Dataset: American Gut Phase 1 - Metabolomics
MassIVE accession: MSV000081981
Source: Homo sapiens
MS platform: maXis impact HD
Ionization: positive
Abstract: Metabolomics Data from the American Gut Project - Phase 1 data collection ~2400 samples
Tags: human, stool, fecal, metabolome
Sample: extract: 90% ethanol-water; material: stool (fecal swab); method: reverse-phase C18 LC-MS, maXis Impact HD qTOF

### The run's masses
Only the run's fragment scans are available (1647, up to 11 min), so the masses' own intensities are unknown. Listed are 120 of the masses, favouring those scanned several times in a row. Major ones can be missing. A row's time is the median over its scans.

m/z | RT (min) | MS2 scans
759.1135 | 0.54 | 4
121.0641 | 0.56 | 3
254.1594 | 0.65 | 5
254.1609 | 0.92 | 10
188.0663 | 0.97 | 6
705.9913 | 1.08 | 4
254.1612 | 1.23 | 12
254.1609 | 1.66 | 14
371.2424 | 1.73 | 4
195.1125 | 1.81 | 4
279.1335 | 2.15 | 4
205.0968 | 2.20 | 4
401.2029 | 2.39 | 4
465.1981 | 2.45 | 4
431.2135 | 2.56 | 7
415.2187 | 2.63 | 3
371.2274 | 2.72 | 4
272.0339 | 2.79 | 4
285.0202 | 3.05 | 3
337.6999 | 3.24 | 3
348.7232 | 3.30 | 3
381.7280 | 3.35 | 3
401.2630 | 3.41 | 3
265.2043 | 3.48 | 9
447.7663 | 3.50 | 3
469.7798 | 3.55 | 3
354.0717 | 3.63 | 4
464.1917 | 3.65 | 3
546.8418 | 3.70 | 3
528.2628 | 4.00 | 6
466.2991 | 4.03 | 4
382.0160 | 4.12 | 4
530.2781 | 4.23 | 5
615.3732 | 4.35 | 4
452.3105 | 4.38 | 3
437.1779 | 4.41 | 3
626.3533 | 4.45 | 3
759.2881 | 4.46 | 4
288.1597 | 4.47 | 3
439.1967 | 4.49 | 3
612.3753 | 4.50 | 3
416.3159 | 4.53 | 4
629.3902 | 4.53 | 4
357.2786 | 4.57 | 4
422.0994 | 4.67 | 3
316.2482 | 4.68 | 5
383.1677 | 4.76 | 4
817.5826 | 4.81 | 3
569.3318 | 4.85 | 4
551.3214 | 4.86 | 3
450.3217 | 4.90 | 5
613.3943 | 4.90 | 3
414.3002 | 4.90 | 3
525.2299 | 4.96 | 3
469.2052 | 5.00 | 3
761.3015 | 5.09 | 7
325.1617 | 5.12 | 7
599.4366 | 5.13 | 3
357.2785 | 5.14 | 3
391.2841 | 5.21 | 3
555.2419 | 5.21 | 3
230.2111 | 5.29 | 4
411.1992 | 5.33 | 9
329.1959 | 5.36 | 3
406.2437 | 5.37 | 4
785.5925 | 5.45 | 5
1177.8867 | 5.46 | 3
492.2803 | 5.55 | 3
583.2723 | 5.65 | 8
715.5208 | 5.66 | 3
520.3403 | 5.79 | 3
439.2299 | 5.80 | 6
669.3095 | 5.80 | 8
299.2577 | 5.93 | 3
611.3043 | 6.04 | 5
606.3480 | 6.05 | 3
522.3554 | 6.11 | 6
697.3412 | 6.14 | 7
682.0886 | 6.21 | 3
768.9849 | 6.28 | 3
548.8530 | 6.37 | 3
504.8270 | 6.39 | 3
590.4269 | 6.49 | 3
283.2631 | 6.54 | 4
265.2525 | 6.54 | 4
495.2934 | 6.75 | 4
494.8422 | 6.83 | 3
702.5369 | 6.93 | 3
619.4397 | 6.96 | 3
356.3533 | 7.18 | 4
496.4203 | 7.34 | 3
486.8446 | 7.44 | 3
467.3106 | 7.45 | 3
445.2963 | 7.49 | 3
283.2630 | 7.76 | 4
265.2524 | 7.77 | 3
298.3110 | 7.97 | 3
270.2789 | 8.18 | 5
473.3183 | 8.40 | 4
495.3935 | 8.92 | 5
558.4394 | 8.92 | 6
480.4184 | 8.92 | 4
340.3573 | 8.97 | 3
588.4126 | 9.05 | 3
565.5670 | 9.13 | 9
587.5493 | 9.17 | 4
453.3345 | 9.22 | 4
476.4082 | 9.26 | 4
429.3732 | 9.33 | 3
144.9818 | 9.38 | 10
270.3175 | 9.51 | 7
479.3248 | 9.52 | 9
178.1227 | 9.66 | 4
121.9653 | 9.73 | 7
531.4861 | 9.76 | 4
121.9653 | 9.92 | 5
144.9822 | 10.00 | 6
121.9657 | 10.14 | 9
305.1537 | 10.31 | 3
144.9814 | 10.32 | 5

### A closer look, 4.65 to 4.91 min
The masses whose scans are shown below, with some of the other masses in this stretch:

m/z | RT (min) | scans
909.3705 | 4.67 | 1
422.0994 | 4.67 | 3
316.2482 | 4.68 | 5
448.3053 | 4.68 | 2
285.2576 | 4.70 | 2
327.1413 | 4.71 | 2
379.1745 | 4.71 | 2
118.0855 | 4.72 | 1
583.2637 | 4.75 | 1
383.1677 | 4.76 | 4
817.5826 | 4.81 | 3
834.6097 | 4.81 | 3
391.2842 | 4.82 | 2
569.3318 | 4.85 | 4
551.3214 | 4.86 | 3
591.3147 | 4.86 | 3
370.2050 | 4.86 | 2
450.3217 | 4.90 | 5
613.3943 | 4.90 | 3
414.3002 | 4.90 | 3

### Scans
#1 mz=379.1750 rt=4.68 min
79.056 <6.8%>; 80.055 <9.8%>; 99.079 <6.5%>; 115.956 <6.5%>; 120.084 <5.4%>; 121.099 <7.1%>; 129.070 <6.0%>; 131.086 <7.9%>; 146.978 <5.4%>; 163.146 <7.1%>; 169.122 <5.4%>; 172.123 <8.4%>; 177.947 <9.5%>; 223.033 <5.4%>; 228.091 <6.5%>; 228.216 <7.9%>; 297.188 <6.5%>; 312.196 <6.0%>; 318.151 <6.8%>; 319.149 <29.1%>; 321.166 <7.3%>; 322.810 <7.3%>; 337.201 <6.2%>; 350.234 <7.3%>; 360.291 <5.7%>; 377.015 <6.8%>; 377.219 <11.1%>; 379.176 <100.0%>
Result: Ion formula probably C20H27O7+. A better scan would help confirm this.

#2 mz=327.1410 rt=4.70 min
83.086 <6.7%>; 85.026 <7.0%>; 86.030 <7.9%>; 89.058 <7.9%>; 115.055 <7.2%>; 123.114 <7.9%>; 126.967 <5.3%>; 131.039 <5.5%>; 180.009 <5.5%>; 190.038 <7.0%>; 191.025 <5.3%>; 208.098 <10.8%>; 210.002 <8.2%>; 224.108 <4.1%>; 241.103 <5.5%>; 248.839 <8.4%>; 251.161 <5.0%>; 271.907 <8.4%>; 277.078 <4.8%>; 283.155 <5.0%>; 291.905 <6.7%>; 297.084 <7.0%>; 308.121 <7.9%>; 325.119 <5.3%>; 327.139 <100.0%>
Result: The ion is C14H24NaO7+. This ion alone may not settle the call.

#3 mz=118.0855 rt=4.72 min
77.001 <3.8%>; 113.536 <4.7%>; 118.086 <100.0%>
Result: Ion formula probably C5H12NO2+. A better scan would help confirm this.

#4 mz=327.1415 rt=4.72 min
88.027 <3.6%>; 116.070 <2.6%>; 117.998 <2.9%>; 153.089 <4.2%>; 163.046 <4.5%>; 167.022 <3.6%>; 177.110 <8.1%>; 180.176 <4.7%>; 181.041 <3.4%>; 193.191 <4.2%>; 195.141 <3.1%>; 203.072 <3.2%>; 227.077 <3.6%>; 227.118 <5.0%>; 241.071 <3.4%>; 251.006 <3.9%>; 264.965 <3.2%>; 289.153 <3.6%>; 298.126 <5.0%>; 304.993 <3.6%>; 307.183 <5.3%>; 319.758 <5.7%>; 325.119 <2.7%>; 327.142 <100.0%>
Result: The ion is C14H24NaO7+. This ion alone may not settle the call.

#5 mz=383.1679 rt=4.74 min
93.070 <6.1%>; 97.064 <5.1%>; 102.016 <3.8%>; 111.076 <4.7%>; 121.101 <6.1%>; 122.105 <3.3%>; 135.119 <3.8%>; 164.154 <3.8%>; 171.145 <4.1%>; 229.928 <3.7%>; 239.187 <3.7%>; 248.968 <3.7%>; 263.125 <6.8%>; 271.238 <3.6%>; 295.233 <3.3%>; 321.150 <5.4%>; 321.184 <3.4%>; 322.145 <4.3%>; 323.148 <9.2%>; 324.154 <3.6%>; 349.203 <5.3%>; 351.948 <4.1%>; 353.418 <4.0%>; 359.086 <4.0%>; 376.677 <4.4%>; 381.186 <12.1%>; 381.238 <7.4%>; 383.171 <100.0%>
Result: Fragments with one fitting formula: 121.101 C9H13+, 93.070 C7H9+. No confident formula. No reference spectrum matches.

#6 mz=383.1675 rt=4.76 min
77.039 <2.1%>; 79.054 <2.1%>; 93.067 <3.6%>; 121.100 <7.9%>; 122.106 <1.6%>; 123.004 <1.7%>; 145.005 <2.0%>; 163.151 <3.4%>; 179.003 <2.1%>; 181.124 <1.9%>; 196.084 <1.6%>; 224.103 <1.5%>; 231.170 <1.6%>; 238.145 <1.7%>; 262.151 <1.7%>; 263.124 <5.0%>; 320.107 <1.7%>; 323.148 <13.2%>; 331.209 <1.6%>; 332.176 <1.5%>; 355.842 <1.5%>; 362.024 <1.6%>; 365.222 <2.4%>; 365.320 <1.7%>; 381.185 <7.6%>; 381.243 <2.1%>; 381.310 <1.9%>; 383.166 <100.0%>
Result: Ion formula probably C17H28NaO8+.

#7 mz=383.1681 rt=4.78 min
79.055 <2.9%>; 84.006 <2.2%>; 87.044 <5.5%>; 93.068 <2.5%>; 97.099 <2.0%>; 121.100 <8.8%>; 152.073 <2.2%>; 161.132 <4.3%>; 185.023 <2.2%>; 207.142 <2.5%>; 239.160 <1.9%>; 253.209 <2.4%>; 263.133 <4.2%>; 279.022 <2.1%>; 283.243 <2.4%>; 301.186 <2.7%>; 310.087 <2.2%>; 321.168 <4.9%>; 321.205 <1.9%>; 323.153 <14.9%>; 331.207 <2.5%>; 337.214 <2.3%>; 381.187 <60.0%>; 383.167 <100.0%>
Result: Ion formula probably C17H28NaO8+. A better scan would help confirm this.

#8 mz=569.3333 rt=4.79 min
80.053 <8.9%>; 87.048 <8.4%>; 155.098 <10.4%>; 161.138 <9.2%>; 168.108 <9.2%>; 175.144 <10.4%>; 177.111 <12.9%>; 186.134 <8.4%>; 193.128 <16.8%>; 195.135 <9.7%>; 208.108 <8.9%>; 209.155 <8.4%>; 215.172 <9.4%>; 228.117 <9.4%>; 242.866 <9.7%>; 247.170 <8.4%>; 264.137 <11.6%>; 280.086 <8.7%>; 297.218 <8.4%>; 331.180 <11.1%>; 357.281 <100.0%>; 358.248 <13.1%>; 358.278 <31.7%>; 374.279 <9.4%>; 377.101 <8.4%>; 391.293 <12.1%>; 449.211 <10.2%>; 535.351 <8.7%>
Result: Ion formula probably C30H49O10+. A better scan would help confirm this.

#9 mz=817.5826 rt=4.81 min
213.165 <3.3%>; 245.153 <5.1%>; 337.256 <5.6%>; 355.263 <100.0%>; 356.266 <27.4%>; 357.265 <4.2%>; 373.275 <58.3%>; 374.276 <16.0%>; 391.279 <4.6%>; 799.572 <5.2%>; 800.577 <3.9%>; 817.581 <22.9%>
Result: The ion is C48H81O10+.

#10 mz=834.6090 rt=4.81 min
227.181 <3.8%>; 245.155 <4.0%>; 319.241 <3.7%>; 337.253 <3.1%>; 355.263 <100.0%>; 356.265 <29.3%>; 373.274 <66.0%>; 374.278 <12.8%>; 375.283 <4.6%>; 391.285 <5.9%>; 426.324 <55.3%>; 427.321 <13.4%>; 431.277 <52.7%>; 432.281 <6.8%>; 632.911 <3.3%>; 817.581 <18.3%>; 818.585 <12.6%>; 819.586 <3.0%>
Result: The ion is C48H84NO10+. Estimated probability 0.97. Class: Steroids and steroid derivatives.
Assigned peaks:
  818.585 C48H82O10+•
  817.581 C48H81O10+ (NH3 lost)
  431.277 C26H39O5+
  427.321 C28H43O3+
  373.274 C24H37O3+
  355.263 C24H35O2+

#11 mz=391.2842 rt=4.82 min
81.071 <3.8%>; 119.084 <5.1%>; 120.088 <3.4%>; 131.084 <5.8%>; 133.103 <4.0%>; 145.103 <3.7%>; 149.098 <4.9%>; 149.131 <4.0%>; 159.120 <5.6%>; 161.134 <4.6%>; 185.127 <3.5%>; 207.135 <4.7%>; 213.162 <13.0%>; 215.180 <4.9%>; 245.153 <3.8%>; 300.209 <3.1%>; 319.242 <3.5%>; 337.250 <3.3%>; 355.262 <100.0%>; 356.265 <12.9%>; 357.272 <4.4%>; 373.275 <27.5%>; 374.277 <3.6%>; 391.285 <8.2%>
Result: The ion is C24H39O4+. A better scan would help confirm this. Estimated probability 0.97.
Assigned peaks:
  391.285 C24H39O4+ precursor
  355.262 C24H35O2+ (2 H2O lost)
  213.162 C16H21+
  149.131 C11H17+
  131.084 C10H11+

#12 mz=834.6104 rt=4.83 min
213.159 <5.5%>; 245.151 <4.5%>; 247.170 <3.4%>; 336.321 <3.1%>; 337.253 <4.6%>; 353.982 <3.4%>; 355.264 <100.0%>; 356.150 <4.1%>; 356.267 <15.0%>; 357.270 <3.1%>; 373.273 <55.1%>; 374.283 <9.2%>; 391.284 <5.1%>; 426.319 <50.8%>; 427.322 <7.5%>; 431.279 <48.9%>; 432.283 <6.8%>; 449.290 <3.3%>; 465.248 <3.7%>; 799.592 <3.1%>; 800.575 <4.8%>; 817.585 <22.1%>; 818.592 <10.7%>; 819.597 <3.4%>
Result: The ion is C48H84NO10+. Estimated probability 0.97. Class: Steroids and steroid derivatives.
Assigned peaks:
  431.279 C26H39O5+
  426.319 C24H44NO5+
  391.284 C24H39O4+
  374.283 C27H36N+
  373.273 C24H37O3+

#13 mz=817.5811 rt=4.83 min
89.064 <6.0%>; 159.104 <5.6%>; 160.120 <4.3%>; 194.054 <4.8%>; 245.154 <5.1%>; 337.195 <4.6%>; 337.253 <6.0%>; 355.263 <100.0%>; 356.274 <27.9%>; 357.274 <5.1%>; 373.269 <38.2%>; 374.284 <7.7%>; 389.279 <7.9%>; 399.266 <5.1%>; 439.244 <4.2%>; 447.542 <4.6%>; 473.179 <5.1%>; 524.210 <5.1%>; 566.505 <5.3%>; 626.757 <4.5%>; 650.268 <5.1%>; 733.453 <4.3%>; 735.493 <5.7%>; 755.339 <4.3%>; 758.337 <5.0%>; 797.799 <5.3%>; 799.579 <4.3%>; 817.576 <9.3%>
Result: The ion is C48H81O10+. Estimated probability 0.95.
Assigned peaks:
  817.576 C48H81O10+ precursor
  439.244 C27H35O5+
  399.266 C29H35O+
  355.263 C24H35O2+
  337.195 C26H25+

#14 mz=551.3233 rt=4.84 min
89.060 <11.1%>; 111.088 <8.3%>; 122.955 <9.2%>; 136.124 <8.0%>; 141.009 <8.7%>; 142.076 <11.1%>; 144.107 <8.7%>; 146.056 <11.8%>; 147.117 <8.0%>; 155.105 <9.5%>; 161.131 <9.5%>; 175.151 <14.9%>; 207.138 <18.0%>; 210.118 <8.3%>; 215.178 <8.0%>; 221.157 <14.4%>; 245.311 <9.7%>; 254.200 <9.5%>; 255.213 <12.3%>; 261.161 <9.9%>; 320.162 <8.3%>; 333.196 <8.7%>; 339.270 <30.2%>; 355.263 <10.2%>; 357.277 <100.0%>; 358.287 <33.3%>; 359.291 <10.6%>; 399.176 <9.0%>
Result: The ion is C30H47O9+. A better scan would help confirm this. Estimated probability 0.96.
Assigned peaks:
  358.287 C24H38O2+•
  357.277 C24H37O2+
  355.263 C24H35O2+
  215.178 C16H23+
  161.131 C12H17+
  147.117 C11H15+

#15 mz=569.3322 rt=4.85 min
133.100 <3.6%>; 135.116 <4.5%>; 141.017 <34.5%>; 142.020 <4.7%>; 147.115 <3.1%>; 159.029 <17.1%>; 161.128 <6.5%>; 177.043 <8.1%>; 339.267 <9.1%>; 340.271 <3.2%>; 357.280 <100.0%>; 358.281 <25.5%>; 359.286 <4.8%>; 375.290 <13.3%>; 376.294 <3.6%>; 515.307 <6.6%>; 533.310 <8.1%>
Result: Ion formula probably C30H49O10+. A better scan would help confirm this.

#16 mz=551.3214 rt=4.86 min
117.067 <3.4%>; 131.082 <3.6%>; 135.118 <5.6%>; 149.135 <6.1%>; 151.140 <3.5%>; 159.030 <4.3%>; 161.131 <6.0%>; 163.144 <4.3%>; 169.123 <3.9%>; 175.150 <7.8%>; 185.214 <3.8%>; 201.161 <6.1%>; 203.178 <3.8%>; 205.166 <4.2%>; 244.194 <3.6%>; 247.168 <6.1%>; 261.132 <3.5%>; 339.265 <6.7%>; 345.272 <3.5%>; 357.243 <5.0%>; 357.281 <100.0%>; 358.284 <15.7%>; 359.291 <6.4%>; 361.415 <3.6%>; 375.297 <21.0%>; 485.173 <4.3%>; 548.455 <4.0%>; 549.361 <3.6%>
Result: The ion is C30H47O9+.

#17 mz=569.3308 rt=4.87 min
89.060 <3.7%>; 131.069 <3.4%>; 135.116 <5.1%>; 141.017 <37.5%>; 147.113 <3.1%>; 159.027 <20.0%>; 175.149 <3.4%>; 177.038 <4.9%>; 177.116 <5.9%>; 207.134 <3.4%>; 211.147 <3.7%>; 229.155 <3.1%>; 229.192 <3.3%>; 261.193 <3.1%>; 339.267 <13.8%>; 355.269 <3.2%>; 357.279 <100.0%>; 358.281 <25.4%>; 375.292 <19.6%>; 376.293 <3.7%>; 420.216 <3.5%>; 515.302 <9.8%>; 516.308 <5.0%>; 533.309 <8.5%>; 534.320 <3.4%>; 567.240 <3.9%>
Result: Ion formula probably C30H49O10+. A better scan would help confirm this.

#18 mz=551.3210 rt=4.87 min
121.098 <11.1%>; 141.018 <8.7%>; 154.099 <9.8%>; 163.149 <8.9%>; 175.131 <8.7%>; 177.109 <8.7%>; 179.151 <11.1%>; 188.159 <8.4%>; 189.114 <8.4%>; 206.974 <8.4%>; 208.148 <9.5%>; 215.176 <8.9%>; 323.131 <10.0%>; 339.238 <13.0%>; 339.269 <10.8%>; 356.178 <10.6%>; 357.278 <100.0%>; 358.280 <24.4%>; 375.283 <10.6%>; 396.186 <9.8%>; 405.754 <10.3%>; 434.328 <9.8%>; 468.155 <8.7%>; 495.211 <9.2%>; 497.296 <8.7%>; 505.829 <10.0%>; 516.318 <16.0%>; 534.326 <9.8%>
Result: The ion is C30H47O9+. A better scan would help confirm this. Estimated probability 0.98.
Assigned peaks:
  357.278 C24H37O2+
  339.238 C16H35O7+
  323.131 C13H23O9+
  141.018 C6H5O4+

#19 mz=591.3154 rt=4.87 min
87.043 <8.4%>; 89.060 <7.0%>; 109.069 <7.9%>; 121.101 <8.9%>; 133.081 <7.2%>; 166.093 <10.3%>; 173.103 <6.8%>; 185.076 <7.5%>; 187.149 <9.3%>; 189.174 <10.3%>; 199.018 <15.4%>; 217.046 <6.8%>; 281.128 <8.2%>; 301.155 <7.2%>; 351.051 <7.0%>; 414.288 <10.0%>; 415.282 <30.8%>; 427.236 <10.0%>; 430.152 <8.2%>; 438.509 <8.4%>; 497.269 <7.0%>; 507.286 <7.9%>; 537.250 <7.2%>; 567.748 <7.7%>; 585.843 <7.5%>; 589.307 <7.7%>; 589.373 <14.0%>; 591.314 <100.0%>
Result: Ion formula probably C30H48NaO10+. A better scan would help confirm this.

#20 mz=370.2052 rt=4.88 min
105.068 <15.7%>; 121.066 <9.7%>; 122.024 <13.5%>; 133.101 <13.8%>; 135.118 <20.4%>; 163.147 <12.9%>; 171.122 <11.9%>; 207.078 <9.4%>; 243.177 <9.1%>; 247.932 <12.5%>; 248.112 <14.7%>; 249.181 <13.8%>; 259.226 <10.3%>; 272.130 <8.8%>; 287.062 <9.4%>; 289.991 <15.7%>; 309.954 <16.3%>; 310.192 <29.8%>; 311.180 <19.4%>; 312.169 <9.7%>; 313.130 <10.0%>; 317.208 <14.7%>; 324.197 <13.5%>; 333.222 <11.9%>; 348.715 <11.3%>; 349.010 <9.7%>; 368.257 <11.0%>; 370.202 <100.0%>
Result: Ion formula probably C19H32NO4S+. A better scan would help confirm this.

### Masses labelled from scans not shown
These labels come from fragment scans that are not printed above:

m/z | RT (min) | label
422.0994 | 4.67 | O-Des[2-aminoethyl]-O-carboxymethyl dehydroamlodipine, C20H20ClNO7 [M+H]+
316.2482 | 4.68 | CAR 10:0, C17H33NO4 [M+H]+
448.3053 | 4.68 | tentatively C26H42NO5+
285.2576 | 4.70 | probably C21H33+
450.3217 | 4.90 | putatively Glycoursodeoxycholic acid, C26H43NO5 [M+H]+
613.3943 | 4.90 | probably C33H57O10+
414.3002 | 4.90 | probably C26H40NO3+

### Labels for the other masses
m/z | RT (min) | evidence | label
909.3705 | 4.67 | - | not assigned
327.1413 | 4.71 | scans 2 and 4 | probably C14H24NaO7+
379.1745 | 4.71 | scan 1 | tentatively C20H27O7+
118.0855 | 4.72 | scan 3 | tentatively C5H12NO2+
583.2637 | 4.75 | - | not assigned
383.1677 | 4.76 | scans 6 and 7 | tentatively C17H28NaO8+
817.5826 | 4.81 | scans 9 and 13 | probably C48H81O10+
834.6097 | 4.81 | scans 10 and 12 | C48H84NO10+
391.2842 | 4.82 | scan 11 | probably C24H39O4+
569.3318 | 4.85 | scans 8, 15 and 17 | tentatively C30H49O10+
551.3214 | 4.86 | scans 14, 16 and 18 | probably C30H47O9+
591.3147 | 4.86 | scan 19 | tentatively C30H48NaO10+
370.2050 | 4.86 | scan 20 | tentatively C19H32NO4S+